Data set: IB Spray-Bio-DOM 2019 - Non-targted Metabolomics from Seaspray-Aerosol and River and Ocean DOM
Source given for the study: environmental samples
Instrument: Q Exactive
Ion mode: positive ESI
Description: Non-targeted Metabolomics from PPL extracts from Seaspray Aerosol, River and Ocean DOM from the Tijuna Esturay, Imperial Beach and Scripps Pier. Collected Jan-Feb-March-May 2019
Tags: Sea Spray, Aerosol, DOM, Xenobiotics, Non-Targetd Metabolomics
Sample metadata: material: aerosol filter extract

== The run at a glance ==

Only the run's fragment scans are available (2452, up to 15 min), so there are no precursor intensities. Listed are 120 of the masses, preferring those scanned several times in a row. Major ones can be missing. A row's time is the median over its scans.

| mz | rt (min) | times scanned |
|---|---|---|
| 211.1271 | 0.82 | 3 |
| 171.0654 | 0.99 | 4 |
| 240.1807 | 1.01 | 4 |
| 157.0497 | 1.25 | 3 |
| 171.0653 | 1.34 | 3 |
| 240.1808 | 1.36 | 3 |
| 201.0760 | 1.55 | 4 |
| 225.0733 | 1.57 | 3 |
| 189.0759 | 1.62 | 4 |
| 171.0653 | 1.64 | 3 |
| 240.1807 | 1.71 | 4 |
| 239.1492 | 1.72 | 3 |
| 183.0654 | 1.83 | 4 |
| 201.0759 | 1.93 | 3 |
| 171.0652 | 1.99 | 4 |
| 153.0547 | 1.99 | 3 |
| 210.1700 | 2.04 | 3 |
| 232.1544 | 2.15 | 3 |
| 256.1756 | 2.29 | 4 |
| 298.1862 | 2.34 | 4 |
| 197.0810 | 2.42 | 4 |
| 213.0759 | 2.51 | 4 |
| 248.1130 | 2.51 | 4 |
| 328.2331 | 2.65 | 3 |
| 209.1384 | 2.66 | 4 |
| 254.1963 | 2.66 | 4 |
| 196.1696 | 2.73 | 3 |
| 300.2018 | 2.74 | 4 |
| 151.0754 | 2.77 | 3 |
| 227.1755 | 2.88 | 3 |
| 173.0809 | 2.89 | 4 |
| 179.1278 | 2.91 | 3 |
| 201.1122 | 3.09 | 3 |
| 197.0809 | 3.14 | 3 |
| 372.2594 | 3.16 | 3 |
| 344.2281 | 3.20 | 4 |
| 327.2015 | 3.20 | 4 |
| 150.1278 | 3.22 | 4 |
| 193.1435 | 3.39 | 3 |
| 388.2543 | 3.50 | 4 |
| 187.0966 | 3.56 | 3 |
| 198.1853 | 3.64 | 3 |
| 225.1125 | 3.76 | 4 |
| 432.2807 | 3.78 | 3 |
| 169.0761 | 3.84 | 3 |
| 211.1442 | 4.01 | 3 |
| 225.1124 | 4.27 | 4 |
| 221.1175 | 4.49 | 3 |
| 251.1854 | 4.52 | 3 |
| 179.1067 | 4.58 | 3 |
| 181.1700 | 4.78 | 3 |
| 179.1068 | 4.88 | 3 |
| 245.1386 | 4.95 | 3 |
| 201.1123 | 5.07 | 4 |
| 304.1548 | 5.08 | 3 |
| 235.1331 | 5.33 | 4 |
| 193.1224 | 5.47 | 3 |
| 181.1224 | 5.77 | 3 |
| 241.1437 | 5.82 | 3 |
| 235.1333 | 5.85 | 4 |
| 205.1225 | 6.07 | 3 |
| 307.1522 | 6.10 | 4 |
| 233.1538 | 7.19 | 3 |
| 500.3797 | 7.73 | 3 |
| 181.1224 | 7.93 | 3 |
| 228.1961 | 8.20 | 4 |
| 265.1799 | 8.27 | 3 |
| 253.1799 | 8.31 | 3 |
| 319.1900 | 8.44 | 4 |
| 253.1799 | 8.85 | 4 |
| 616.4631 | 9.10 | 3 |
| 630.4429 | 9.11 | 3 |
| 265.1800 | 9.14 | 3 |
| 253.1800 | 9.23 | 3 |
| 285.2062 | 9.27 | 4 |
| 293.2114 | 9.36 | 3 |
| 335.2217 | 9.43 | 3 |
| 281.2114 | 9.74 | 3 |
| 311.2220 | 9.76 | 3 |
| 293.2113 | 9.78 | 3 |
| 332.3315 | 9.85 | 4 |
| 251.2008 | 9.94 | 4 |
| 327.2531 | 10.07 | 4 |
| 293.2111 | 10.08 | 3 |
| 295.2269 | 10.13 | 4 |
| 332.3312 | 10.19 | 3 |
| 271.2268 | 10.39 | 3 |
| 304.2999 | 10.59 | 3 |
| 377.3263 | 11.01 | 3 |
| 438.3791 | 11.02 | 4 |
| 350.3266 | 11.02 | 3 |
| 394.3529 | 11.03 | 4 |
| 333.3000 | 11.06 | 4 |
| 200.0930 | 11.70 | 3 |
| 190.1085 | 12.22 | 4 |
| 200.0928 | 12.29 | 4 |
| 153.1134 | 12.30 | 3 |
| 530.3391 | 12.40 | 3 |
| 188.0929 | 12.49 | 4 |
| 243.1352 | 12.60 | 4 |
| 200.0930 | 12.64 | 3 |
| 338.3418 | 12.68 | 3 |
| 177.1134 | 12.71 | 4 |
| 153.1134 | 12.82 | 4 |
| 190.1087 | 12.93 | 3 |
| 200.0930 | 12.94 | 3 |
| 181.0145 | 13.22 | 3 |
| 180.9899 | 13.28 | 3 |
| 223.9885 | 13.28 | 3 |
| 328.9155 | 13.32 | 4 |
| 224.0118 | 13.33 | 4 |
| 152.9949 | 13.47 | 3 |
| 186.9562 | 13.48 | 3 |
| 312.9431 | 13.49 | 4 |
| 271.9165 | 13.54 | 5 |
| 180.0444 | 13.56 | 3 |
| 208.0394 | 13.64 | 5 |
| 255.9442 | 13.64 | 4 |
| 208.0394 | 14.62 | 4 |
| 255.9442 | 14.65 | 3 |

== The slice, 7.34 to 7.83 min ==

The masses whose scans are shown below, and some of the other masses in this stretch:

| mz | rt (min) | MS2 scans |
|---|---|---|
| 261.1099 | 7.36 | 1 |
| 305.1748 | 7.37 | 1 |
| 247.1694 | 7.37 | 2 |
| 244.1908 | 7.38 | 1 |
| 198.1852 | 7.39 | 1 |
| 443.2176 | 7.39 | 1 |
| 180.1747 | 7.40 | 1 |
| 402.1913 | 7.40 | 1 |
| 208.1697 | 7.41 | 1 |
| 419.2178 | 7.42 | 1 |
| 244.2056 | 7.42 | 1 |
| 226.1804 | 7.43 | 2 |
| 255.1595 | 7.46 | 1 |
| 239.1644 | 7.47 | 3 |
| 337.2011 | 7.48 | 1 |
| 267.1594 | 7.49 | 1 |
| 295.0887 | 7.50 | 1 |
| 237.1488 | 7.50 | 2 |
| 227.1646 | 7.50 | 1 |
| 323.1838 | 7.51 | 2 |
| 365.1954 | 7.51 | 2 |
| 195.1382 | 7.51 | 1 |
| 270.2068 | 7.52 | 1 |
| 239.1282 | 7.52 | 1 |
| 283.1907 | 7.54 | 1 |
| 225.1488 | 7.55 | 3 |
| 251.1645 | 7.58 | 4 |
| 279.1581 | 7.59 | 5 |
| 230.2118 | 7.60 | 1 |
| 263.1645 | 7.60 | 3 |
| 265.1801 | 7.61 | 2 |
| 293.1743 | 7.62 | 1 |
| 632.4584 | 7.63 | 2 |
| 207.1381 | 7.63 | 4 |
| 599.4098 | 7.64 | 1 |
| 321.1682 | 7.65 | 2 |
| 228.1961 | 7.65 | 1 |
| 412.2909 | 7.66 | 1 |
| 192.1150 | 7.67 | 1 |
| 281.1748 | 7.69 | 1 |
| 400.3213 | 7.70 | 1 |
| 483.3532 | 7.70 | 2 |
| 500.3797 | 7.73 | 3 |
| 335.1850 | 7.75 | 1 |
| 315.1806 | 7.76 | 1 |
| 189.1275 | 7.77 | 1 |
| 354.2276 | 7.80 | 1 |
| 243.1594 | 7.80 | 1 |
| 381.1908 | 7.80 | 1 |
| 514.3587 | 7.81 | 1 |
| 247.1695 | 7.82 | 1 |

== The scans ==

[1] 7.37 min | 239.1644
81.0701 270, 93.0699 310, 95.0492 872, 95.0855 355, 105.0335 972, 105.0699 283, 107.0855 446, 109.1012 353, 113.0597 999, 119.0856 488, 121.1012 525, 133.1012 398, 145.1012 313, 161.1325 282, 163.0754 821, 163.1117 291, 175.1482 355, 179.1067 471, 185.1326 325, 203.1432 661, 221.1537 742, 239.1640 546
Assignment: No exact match. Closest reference: 7-methylidene-10-oxo-4-propan-2-ylundec-5-enoic acid, C=C(C=CC(CCC(=O)O)C(C)C)CCC(C)=O ([M+H]+ 253.1798), shifted by -14.0157 (-CH2). Ion C14H23O3+, neutral C14H22O3. The link is tentative.
Peaks: 81.0701 = C6H9+ loss of C8H14O3; 93.0699 = C7H9+ loss of C7H14O3; 95.0492 = C6H7O+ loss of C8H16O2; 95.0855 = C7H11+ loss of C7H12O3; 105.0699 = C8H9+ loss of C6H14O3; 107.0855 = C8H11+ loss of C6H12O3; 109.1012 = C8H13+ loss of C6H10O3; 113.0597 = C6H9O2+ loss of C8H14O; 119.0856 = C9H11+ loss of C5H12O3; 145.1012 = C11H13+; 161.1325 = C12H17+ loss of C2H6O3; 163.1117 = C11H15O+ loss of C3H8O2; 175.1482 = C13H19+ loss of CH2O2 + H2O; 179.1067 = C11H15O2+ loss of C3H8O; 185.1326 = C14H17+ loss of 3 H2O; 203.1432 = C14H19O+ loss of 2 H2O; 221.1537 = C14H21O2+ loss of H2O; 239.1640 = C14H23O3+ (precursor)

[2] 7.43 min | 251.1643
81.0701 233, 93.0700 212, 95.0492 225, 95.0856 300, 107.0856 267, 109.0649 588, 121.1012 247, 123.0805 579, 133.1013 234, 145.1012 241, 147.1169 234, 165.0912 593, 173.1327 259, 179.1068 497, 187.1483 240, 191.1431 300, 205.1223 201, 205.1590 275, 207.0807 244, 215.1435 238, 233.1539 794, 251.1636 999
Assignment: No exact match. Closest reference: artemisinin, CC1CCC2C(C)C(=O)OC3OC4(C)CCC1C32OO4 ([M+H-H2O]+ 265.1434), shifted by -13.9793 (+H2 -O). That gives C15H23O3+. The scaffold is a hypothesis.
Peaks: 81.0701 = C6H9+ loss of C9H14O3; 93.0700 = C7H9+ loss of C8H14O3; 95.0492 = C6H7O+ loss of C9H16O2; 95.0856 = C7H11+ loss of C8H12O3; 107.0856 = C8H11+ loss of C7H12O3; 109.0649 = C7H9O+ loss of C8H14O2; 145.1012 = C11H13+ loss of C4H10O3; 147.1169 = C11H15+ loss of C4H8O3; 173.1327 = C13H17+ loss of C2H6O3; 179.1068 = C11H15O2+ loss of C4H8O; 187.1483 = C14H19+ loss of CH2O2 + H2O; 191.1431 = C13H19O+ loss of C2H4O2; 205.1223 = C13H17O2+ loss of C2H6O; 205.1590 = C14H21O+ loss of CH2O2; 215.1435 = C15H19O+ loss of 2 H2O; 233.1539 = C15H21O2+ loss of H2O; 251.1636 = C15H23O3+ (precursor)

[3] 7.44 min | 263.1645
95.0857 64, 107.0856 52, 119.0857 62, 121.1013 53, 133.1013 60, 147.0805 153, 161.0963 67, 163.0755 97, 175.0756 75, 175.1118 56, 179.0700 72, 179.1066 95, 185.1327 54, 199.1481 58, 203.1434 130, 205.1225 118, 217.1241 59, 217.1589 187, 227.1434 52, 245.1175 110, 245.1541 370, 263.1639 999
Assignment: Level 3: related to the [M+H]+ ion of parthenolide, C=C1C(=O)OC2C1CCC(C)=CCCC1(C)OC21, with +CH2 (+14.0157 Da). So [M+H]+ of C16H22O3. The link is tentative.
Peaks: 95.0857 = C7H11+ loss of C9H12O3; 107.0856 = C8H11+ loss of C8H12O3; 119.0857 = C9H11+ loss of C7H12O3; 147.0805 = C10H11O+ loss of C6H12O2; 161.0963 = C11H13O+ loss of C5H10O2; 175.0756 = C11H11O2+ loss of C5H12O; 175.1118 = C12H15O+ loss of C4H8O2; 185.1327 = C14H17+ loss of C2H6O3; 199.1481 = C15H19+ loss of CH2O2 + H2O; 203.1434 = C14H19O+ loss of C2H4O2; 205.1225 = C13H17O2+ loss of C3H6O; 217.1589 = C15H21O+ loss of CH2O2; 227.1434 = C16H19O+ loss of 2 H2O; 245.1541 = C16H21O2+ loss of H2O; 263.1639 = C16H23O3+ (precursor)

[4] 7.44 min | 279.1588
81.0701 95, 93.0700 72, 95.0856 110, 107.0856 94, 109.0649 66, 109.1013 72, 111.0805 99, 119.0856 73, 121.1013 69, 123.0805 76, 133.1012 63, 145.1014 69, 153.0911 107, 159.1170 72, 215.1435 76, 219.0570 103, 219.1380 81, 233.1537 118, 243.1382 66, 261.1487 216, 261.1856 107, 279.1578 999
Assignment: Composition C16H23O4+; not identified further. Estimated probability 0.99.
Peaks: 81.0701 = C6H9+ loss of C10H14O4; 93.0700 = C7H9+ loss of C9H14O4; 95.0856 = C7H11+ loss of C9H12O4; 107.0856 = C8H11+ loss of C8H12O4; 109.0649 = C7H9O+ loss of C9H14O3; 109.1013 = C8H13+ loss of C8H10O4; 111.0805 = C7H11O+ loss of C9H12O3; 119.0856 = C9H11+ loss of C7H12O4; 145.1014 = C11H13+ loss of C5H10O4; 153.0911 = C9H13O2+ loss of C7H10O2; 159.1170 = C12H15+ loss of C4H8O4; 215.1435 = C15H19O+ loss of CH2O2 + H2O; 219.1380 = C14H19O2+ loss of C2H4O2; 233.1537 = C15H21O2+ loss of CH2O2; 243.1382 = C16H19O2+ loss of 2 H2O; 261.1487 = C16H21O3+ loss of H2O; 279.1578 = C16H23O4+ (precursor)

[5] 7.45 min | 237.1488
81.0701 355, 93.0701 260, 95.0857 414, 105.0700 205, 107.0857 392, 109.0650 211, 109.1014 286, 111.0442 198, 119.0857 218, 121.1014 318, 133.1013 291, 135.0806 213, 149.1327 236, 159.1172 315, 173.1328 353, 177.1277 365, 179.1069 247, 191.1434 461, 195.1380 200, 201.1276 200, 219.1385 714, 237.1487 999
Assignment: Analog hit: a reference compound | CC1=C(CCC(C)CC(=O)O)C2(C)CCCC(C)(C)C2C(=O)C1 | [M+H]+ | delta -84.0939 | -C6H12. That gives C14H20O3 ([M+H]+). The scaffold is a hypothesis.
Peaks: 81.0701 = C6H9+ loss of C8H12O3; 93.0701 = C7H9+ loss of C7H12O3; 95.0857 = C7H11+ loss of C7H10O3; 105.0700 = C8H9+ loss of C6H12O3; 107.0857 = C8H11+ loss of C6H10O3; 109.0650 = C7H9O+ loss of C7H12O2; 109.1014 = C8H13+ loss of C6H8O3; 119.0857 = C9H11+ loss of C5H10O3; 149.1327 = C11H17+ loss of C3H4O3; 159.1172 = C12H15+ loss of C2H6O3; 173.1328 = C13H17+ loss of CH2O2 + H2O; 177.1277 = C12H17O+ loss of C2H4O2; 179.1069 = C11H15O2+ loss of C3H6O; 191.1434 = C13H19O+ loss of CH2O2; 201.1276 = C14H17O+ loss of 2 H2O; 219.1385 = C14H19O2+ loss of H2O; 237.1487 = C14H21O3+ (precursor)

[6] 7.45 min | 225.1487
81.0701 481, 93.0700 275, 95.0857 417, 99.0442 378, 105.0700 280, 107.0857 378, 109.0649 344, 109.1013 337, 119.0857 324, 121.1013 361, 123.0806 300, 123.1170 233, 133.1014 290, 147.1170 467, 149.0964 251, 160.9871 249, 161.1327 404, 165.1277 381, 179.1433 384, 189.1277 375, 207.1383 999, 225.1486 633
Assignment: Likely formula C13H20O3 ([M+H]+, ion C13H21O3+). Estimated probability 0.71.
Peaks: 81.0701 = C6H9+ loss of C7H12O3; 93.0700 = C7H9+ loss of C6H12O3; 95.0857 = C7H11+ loss of C6H10O3; 99.0442 = C5H7O2+ loss of C8H14O; 105.0700 = C8H9+ loss of C5H12O3; 107.0857 = C8H11+ loss of C5H10O3; 109.0649 = C7H9O+ loss of C6H12O2; 109.1013 = C8H13+ loss of C5H8O3; 119.0857 = C9H11+ loss of C4H10O3; 123.1170 = C9H15+ loss of C4H6O3; 147.1170 = C11H15+ loss of C2H6O3; 149.0964 = C10H13O+ loss of C3H8O2; 161.1327 = C12H17+ loss of CH2O2 + H2O; 165.1277 = C11H17O+ loss of C2H4O2; 179.1433 = C12H19O+ loss of CH2O2; 189.1277 = C13H17O+ loss of 2 H2O; 207.1383 = C13H19O2+ loss of H2O; 225.1486 = C13H21O3+ (precursor)

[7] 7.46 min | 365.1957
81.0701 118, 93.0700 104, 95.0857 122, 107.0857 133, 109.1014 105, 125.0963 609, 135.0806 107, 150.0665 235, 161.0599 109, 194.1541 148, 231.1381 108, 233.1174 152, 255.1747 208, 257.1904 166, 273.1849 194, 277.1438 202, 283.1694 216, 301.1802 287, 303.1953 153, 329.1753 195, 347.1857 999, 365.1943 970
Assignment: Likely formula C20H28O6 ([M+H]+, ion C20H29O6+). Estimated probability 0.92.
Peaks: 81.0701 = C6H9+; 93.0700 = C7H9+; 95.0857 = C7H11+; 107.0857 = C8H11+; 109.1014 = C8H13+; 125.0963 = C8H13O+; 161.0599 = C10H9O2+; 231.1381 = C15H19O2+ loss of C5H10O4; 233.1174 = C14H17O3+ loss of C6H12O3; 255.1747 = C18H23O+ loss of C2H6O5; 257.1904 = C18H25O+ loss of C2H4O5; 273.1849 = C18H25O2+ loss of C2H4O4; 277.1438 = C16H21O4+ loss of C4H8O2; 283.1694 = C19H23O2+; 301.1802 = C19H25O3+ loss of CH2O2 + H2O; 303.1953 = C19H27O3+ loss of CH2O3; 329.1753 = C20H25O4+ loss of 2 H2O; 347.1857 = C20H27O5+ loss of H2O; 365.1943 = C20H29O6+ (precursor)

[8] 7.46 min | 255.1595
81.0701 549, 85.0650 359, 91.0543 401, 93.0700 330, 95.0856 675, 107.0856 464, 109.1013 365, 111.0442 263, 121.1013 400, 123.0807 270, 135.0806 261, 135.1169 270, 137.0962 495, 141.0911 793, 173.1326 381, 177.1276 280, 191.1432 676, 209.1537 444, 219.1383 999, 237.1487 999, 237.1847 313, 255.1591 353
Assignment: Likely formula C14H22O4 ([M+H]+, ion C14H23O4+). Estimated probability 0.78.
Peaks: 81.0701 = C6H9+ loss of C8H14O4; 85.0650 = C5H9O+ loss of C9H14O3; 91.0543 = C7H7+ loss of C7H16O4; 93.0700 = C7H9+ loss of C7H14O4; 95.0856 = C7H11+ loss of C7H12O4; 107.0856 = C8H11+ loss of C6H12O4; 109.1013 = C8H13+ loss of C6H10O4; 111.0442 = C6H7O2+ loss of C8H16O2; 135.1169 = C10H15+ loss of C4H8O4; 137.0962 = C9H13O+ loss of C5H10O3; 141.0911 = C8H13O2+ loss of C6H10O2; 173.1326 = C13H17+; 177.1276 = C12H17O+ loss of C2H6O3; 191.1432 = C13H19O+ loss of CH2O2 + H2O; 209.1537 = C13H21O2+ loss of CH2O2; 219.1383 = C14H19O2+ loss of 2 H2O; 237.1487 = C14H21O3+ loss of H2O; 255.1591 = C14H23O4+ (precursor)

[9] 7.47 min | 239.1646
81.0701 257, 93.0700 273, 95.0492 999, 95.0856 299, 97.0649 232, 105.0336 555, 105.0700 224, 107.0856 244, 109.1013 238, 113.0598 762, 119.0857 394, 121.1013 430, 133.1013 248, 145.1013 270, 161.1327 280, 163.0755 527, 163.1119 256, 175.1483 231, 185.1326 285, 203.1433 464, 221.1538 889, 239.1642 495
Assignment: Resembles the [M+H]+ spectrum of 7-methylidene-10-oxo-4-propan-2-ylundec-5-enoic acid (C=C(C=CC(CCC(=O)O)C(C)C)CCC(C)=O, m/z 253.1798); the precursor differs by -CH2. That gives C14H22O3 ([M+H]+). The formula is firmer than the structure.
Peaks: 81.0701 = C6H9+ loss of C8H14O3; 93.0700 = C7H9+ loss of C7H14O3; 95.0492 = C6H7O+ loss of C8H16O2; 95.0856 = C7H11+ loss of C7H12O3; 97.0649 = C6H9O+ loss of C8H14O2; 105.0700 = C8H9+ loss of C6H14O3; 107.0856 = C8H11+ loss of C6H12O3; 109.1013 = C8H13+ loss of C6H10O3; 113.0598 = C6H9O2+ loss of C8H14O; 119.0857 = C9H11+ loss of C5H12O3; 145.1013 = C11H13+; 161.1327 = C12H17+ loss of C2H6O3; 163.1119 = C11H15O+ loss of C3H8O2; 175.1483 = C13H19+ loss of CH2O2 + H2O; 185.1326 = C14H17+ loss of 3 H2O; 203.1433 = C14H19O+ loss of 2 H2O; 221.1538 = C14H21O2+ loss of H2O; 239.1642 = C14H23O3+ (precursor)

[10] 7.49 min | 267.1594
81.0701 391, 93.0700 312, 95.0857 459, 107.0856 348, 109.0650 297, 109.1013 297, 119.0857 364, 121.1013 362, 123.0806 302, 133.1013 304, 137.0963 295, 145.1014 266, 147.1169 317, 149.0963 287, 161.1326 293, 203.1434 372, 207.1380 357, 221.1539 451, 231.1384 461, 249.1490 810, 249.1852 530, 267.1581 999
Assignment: Composition C15H23O4+; not identified further. Estimated probability 1.00.
Peaks: 81.0701 = C6H9+ loss of C9H14O4; 93.0700 = C7H9+ loss of C8H14O4; 95.0857 = C7H11+ loss of C8H12O4; 107.0856 = C8H11+ loss of C7H12O4; 109.0650 = C7H9O+ loss of C8H14O3; 109.1013 = C8H13+ loss of C7H10O4; 119.0857 = C9H11+ loss of C6H12O4; 137.0963 = C9H13O+ loss of C6H10O3; 145.1014 = C11H13+ loss of C4H10O4; 147.1169 = C11H15+ loss of C4H8O4; 149.0963 = C10H13O+ loss of C5H10O3; 161.1326 = C12H17+ loss of C3H6O4; 203.1434 = C14H19O+ loss of CH2O2 + H2O; 207.1380 = C13H19O2+ loss of C2H4O2; 221.1539 = C14H21O2+ loss of CH2O2; 231.1384 = C15H19O2+ loss of 2 H2O; 249.1490 = C15H21O3+ loss of H2O; 267.1581 = C15H23O4+ (precursor)

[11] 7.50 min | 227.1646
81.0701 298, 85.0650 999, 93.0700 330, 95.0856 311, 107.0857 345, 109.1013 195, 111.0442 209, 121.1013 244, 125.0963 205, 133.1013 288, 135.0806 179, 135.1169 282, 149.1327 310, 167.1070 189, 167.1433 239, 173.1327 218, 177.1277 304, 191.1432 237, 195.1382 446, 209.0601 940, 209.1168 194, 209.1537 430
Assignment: Likely formula C13H22O3 ([M+H]+, ion C13H23O3+). Estimated probability 0.84.
Peaks: 81.0701 = C6H9+ loss of C7H14O3; 85.0650 = C5H9O+ loss of C8H14O2; 93.0700 = C7H9+ loss of C6H14O3; 95.0856 = C7H11+ loss of C6H12O3; 107.0857 = C8H11+ loss of C5H12O3; 109.1013 = C8H13+ loss of C5H10O3; 111.0442 = C6H7O2+ loss of C7H16O; 125.0963 = C8H13O+ loss of C5H10O2; 135.1169 = C10H15+ loss of C3H8O3; 149.1327 = C11H17+ loss of C2H6O3; 167.1070 = C10H15O2+ loss of C3H8O; 167.1433 = C11H19O+ loss of C2H4O2; 173.1327 = C13H17+ loss of 3 H2O; 177.1277 = C12H17O+; 191.1432 = C13H19O+ loss of 2 H2O; 195.1382 = C12H19O2+ loss of CH4O; 209.1537 = C13H21O2+ loss of H2O

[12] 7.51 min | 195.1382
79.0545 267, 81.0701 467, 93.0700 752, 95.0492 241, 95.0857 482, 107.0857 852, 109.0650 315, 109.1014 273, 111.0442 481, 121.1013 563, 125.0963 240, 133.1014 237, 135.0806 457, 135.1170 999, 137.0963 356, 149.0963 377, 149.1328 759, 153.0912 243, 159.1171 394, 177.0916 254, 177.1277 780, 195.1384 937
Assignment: Composition C12H19O2+; not identified further. Estimated probability 1.00.
Peaks: 79.0545 = C6H7+ loss of C6H12O2; 81.0701 = C6H9+ loss of C6H10O2; 93.0700 = C7H9+ loss of C5H10O2; 95.0492 = C6H7O+ loss of C6H12O; 95.0857 = C7H11+ loss of C5H8O2; 107.0857 = C8H11+ loss of C4H8O2; 109.0650 = C7H9O+ loss of C5H10O; 109.1014 = C8H13+ loss of C4H6O2; 111.0442 = C6H7O2+ loss of C6H12; 125.0963 = C8H13O+ loss of C4H6O; 135.1170 = C10H15+ loss of C2H4O2; 137.0963 = C9H13O+ loss of C3H6O; 149.0963 = C10H13O+ loss of C2H6O; 149.1328 = C11H17+ loss of CH2O2; 153.0912 = C9H13O2+ loss of C3H6; 159.1171 = C12H15+ loss of 2 H2O; 177.1277 = C12H17O+ loss of H2O; 195.1384 = C12H19O2+ (precursor)

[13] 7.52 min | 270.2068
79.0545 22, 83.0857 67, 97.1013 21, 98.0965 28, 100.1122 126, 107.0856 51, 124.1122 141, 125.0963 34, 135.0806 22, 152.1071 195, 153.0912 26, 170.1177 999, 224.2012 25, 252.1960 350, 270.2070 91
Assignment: Likely formula C15H27NO3 ([M+H]+, ion C15H28NO3+). Estimated probability 0.98.
Peaks: 83.0857 = C6H11+ loss of C9H17NO3; 100.1122 = C6H14N+ loss of C9H14O3; 107.0856 = C8H11+ loss of C7H17NO3; 124.1122 = C8H14N+ loss of C7H14O3; 152.1071 = C9H14NO+ loss of C6H14O2; 170.1177 = C9H16NO2+ loss of C6H12O; 252.1960 = C15H26NO2+ loss of H2O; 270.2070 = C15H28NO3+ (precursor)

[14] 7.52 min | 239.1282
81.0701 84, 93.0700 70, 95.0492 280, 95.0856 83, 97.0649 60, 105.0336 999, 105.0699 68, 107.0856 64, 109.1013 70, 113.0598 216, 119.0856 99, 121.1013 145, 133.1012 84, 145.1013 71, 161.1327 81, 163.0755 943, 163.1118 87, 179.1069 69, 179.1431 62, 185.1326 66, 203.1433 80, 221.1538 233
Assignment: Likely formula C13H18O4 ([M+H]+, ion C13H19O4+). Estimated probability 0.96. Likely class: Benzene and substituted derivatives.
Peaks: 81.0701 = C6H9+ loss of C7H10O4; 93.0700 = C7H9+ loss of C6H10O4; 95.0492 = C6H7O+ loss of C7H12O3; 95.0856 = C7H11+ loss of C6H8O4; 97.0649 = C6H9O+ loss of C7H10O3; 105.0336 = C7H5O+ loss of C6H14O3; 105.0699 = C8H9+ loss of C5H10O4; 107.0856 = C8H11+ loss of C5H8O4; 109.1013 = C8H13+ loss of C5H6O4; 113.0598 = C6H9O2+ loss of C7H10O2; 119.0856 = C9H11+ loss of C4H8O4; 145.1013 = C11H13+ loss of C2H6O4; 161.1327 = C12H17+ loss of CH2O4; 163.0755 = C10H11O2+ loss of C3H8O2; 163.1118 = C11H15O+ loss of C2H4O3; 179.1069 = C11H15O2+ loss of C2H4O2

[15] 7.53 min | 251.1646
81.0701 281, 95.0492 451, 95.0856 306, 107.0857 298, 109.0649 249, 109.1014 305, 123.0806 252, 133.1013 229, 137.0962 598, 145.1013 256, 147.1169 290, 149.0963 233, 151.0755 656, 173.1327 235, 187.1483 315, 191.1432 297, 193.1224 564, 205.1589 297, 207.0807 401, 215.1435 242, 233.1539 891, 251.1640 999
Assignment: Level 3: related to the [M+H-2H2O]+ ion of Dihydroartemisinin, CC1CCC2C(C)C(O)OC3OC4(C)CCC1C32OO4, with +H2 (+2.0157 Da). Ion formula C15H23O3+. The formula is firmer than the structure.
Peaks: 81.0701 = C6H9+ loss of C9H14O3; 95.0492 = C6H7O+ loss of C9H16O2; 95.0856 = C7H11+ loss of C8H12O3; 107.0857 = C8H11+ loss of C7H12O3; 109.0649 = C7H9O+ loss of C8H14O2; 109.1014 = C8H13+ loss of C7H10O3; 137.0962 = C9H13O+ loss of C6H10O2; 145.1013 = C11H13+ loss of C4H10O3; 147.1169 = C11H15+ loss of C4H8O3; 149.0963 = C10H13O+ loss of C5H10O2; 151.0755 = C9H11O2+ loss of C6H12O; 173.1327 = C13H17+ loss of C2H6O3; 187.1483 = C14H19+ loss of CH2O2 + H2O; 191.1432 = C13H19O+ loss of C2H4O2; 193.1224 = C12H17O2+ loss of C3H6O; 205.1589 = C14H21O+ loss of CH2O2; 215.1435 = C15H19O+ loss of 2 H2O; 233.1539 = C15H21O2+ loss of H2O; 251.1640 = C15H23O3+ (precursor)

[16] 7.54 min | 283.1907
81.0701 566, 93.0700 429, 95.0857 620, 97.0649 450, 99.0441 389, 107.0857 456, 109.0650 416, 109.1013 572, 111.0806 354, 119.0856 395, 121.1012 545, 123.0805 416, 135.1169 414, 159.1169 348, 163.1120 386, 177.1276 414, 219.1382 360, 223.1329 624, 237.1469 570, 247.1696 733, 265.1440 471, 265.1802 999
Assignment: Composition C16H27O4+; not identified further. Another ion of the same compound would help confirm this. Estimated probability 0.98.
Peaks: 81.0701 = C6H9+; 93.0700 = C7H9+ loss of C9H18O4; 95.0857 = C7H11+ loss of C9H16O4; 97.0649 = C6H9O+ loss of C10H18O3; 99.0441 = C5H7O2+ loss of C11H20O2; 107.0857 = C8H11+ loss of C8H16O4; 109.0650 = C7H9O+ loss of C9H18O3; 109.1013 = C8H13+ loss of C8H14O4; 111.0806 = C7H11O+ loss of C9H16O3; 119.0856 = C9H11+ loss of C7H16O4; 135.1169 = C10H15+ loss of C6H12O4; 163.1120 = C11H15O+ loss of C5H12O3; 177.1276 = C12H17O+ loss of C4H10O3; 219.1382 = C14H19O2+; 223.1329 = C13H19O3+ loss of C3H8O; 247.1696 = C16H23O2+ loss of 2 H2O; 265.1802 = C16H25O3+ loss of H2O

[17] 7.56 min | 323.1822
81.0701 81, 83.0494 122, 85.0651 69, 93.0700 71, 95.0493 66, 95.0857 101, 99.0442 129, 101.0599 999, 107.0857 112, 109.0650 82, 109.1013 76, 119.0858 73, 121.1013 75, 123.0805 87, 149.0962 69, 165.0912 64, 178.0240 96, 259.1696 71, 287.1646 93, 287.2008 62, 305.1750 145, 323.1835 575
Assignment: By mass alone: 119.0858 C9H11+, 109.1013 C8H13+, 109.0650 C7H9O+, 107.0857 C8H11+, 101.0599 C5H9O2+, 99.0442 C5H7O2+, 95.0857 C7H11+, 95.0493 C6H7O+, 93.0700 C7H9+, 85.0651 C5H9O+, 83.0494 C5H7O+, 81.0701 C6H9+. Ranked ion formulas (unconfirmed): C14H31N2O2S2+, score 0.15; C13H27N2O7+, score 0.13. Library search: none.

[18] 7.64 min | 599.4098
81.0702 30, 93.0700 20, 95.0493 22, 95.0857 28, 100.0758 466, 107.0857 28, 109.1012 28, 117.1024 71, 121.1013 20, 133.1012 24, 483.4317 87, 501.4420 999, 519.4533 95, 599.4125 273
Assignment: Likely formula C32H58N2O6S ([M+H]+, ion C32H59N2O6S+). Estimated probability 0.81.
Chance of each structure for C32H58N2O6S [M+H]+: 0.14 CC(=O)NCCCNC1CCC2(C)C(C1)CC(O)C1C2CCC2(C)C(C(C)CCC(OS(=O)(=O)O)C(C)C)CCC12 (in silico); 0.86 not listed
Peaks: 100.0758 = C5H10NO+; 117.1024 = C5H13N2O+; 501.4420 = C32H57N2O2+ loss of H2O4S; 519.4533 = C32H59N2O3+ loss of SO3; 599.4125 = C32H59N2O6S+ (precursor)

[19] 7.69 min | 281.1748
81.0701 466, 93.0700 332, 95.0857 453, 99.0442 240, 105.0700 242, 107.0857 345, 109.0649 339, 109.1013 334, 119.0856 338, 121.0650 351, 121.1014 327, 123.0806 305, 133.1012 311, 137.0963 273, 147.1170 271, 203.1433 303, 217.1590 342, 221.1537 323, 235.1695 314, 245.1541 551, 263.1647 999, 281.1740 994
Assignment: Composition C16H25O4+; not identified further. Estimated probability 0.99.
Peaks: 81.0701 = C6H9+; 93.0700 = C7H9+ loss of C9H16O4; 95.0857 = C7H11+ loss of C9H14O4; 99.0442 = C5H7O2+ loss of C11H18O2; 105.0700 = C8H9+ loss of C8H16O4; 107.0857 = C8H11+ loss of C8H14O4; 109.0649 = C7H9O+ loss of C9H16O3; 109.1013 = C8H13+ loss of C8H12O4; 119.0856 = C9H11+ loss of C7H14O4; 121.0650 = C8H9O+ loss of C8H16O3; 137.0963 = C9H13O+ loss of C7H12O3; 147.1170 = C11H15+ loss of C5H10O4; 203.1433 = C14H19O+ loss of C2H6O3; 217.1590 = C15H21O+ loss of CH2O2 + H2O; 221.1537 = C14H21O2+ loss of C2H4O2; 235.1695 = C15H23O2+ loss of CH2O2; 245.1541 = C16H21O2+ loss of 2 H2O; 263.1647 = C16H23O3+ loss of H2O; 281.1740 = C16H25O4+ (precursor)

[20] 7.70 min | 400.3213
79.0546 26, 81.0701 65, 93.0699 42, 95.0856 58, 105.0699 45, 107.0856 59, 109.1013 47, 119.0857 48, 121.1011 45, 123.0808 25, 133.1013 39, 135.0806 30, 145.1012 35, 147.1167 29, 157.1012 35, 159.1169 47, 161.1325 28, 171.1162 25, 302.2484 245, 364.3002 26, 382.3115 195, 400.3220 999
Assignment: Composition C26H42NO2+; not identified further. Estimated probability 1.00.
Peaks: 79.0546 = C6H7+; 81.0701 = C6H9+; 93.0699 = C7H9+; 95.0856 = C7H11+; 105.0699 = C8H9+; 107.0856 = C8H11+; 109.1013 = C8H13+; 119.0857 = C9H11+; 145.1012 = C11H13+; 147.1167 = C11H15+; 157.1012 = C12H13+; 159.1169 = C12H15+; 161.1325 = C12H17+; 171.1162 = C13H15+; 302.2484 = C20H32NO+ loss of C6H10O; 364.3002 = C26H38N+ loss of 2 H2O; 382.3115 = C26H40NO+ loss of H2O; 400.3220 = C26H42NO2+ (precursor)

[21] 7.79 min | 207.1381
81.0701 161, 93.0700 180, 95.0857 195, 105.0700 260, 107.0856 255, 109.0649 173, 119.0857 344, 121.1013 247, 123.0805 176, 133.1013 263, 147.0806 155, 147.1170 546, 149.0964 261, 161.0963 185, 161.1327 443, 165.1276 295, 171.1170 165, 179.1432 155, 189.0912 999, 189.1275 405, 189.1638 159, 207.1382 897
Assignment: Composition C13H19O2+; not identified further. Estimated probability 1.00.
Peaks: 81.0701 = C6H9+ loss of C7H10O2; 93.0700 = C7H9+ loss of C6H10O2; 95.0857 = C7H11+ loss of C6H8O2; 105.0700 = C8H9+ loss of C5H10O2; 107.0856 = C8H11+ loss of C5H8O2; 109.0649 = C7H9O+ loss of C6H10O; 119.0857 = C9H11+ loss of C4H8O2; 147.0806 = C10H11O+ loss of C3H8O; 147.1170 = C11H15+ loss of C2H4O2; 149.0964 = C10H13O+ loss of C3H6O; 161.0963 = C11H13O+ loss of C2H6O; 161.1327 = C12H17+ loss of CH2O2; 165.1276 = C11H17O+ loss of C2H2O; 171.1170 = C13H15+ loss of 2 H2O; 179.1432 = C12H19O+ loss of CO; 189.1275 = C13H17O+ loss of H2O; 207.1382 = C13H19O2+ (precursor)

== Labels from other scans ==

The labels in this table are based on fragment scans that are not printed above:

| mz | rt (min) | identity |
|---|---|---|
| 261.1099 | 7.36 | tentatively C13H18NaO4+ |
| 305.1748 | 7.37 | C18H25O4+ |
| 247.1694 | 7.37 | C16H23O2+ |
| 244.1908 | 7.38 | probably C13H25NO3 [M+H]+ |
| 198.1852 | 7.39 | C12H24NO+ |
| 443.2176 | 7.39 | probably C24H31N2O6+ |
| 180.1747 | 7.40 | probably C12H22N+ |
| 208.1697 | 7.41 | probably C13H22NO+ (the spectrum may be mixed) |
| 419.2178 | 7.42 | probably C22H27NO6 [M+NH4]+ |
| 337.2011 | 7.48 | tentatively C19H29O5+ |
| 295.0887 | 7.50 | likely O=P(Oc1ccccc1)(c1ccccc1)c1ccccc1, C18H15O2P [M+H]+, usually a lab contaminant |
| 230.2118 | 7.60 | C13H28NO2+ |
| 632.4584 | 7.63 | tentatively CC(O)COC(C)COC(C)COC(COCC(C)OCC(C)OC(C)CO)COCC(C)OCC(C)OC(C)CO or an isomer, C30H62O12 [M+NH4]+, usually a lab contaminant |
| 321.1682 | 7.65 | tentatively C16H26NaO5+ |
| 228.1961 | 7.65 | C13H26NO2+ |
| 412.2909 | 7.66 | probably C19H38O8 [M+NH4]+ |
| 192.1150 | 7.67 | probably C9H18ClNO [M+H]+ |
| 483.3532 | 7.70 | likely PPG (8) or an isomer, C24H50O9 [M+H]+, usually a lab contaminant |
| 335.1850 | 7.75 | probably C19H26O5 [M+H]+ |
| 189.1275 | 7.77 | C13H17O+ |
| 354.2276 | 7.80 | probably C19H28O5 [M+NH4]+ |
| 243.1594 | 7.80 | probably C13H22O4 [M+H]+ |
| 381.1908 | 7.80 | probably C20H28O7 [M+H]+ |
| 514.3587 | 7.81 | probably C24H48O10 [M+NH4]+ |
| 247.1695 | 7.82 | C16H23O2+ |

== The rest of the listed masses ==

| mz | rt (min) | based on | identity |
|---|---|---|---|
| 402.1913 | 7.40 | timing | probably [M+H]+ of the molecule that gives 419.2178 (C22H27NO6) |
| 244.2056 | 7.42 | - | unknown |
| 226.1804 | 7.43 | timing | probably [M+H-H2O]+ of the molecule that gives 244.1908 (C13H25NO3) |
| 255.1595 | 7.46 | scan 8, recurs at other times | probably C14H22O4 [M+H]+ (perhaps background, or a peak's tail) |
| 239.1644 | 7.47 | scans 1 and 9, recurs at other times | probably C14H22O3 [M+H]+ (perhaps background, or a peak's tail) |
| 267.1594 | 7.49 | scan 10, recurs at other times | C15H23O4+ (perhaps background, or a peak's tail) |
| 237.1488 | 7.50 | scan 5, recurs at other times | probably C14H20O3 [M+H]+ (perhaps background, or a peak's tail) |
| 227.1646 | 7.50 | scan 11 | probably C13H22O3 [M+H]+ |
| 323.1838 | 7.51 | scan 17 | unknown |
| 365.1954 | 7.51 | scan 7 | probably C20H28O6 [M+H]+ |
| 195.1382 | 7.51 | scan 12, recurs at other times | C12H19O2+ (perhaps background, or a peak's tail) |
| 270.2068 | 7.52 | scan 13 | probably C15H27NO3 [M+H]+ |
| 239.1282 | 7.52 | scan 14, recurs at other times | probably C13H18O4 [M+H]+ (perhaps background, or a peak's tail) |
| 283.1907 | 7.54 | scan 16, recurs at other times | probably C16H27O4+ (perhaps background, or a peak's tail) |
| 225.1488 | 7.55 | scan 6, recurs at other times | probably C13H20O3 [M+H]+ (perhaps background, or a peak's tail) |
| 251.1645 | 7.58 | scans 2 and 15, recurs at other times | C15H23O3+ (perhaps background, or a peak's tail) |
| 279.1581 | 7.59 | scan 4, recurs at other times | C16H23O4+ (perhaps background, or a peak's tail) |
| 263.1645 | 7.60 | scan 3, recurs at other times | probably C16H22O3 [M+H]+ (perhaps background, or a peak's tail) |
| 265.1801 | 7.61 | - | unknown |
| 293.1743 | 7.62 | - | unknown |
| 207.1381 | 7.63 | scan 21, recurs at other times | C13H19O2+ (perhaps background, or a peak's tail) |
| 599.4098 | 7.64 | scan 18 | probably C32H58N2O6S [M+H]+ |
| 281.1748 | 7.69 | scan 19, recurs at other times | C16H25O4+ (perhaps background, or a peak's tail) |
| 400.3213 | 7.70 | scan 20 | C26H42NO2+ |
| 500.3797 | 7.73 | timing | probably [M+NH4]+ of the molecule that gives 483.3532 (likely PPG (8) or an isomer), usually a lab contaminant |
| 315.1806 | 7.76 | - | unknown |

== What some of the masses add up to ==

- At 7.38 min, 2 masses probably come from one molecule, C13H25NO3: 244.1908 [M+H]+ and 226.1804 [M+H-H2O]+.
- At 7.42 min, 2 masses probably come from one molecule, C22H27NO6: 419.2178 [M+NH4]+ and 402.1913 [M+H]+.
- At 7.70 min, 2 masses probably come from one molecule, likely PPG (8) or an isomer (C24H50O9), usually a lab contaminant: 483.3532 [M+H]+ and 500.3797 [M+NH4]+.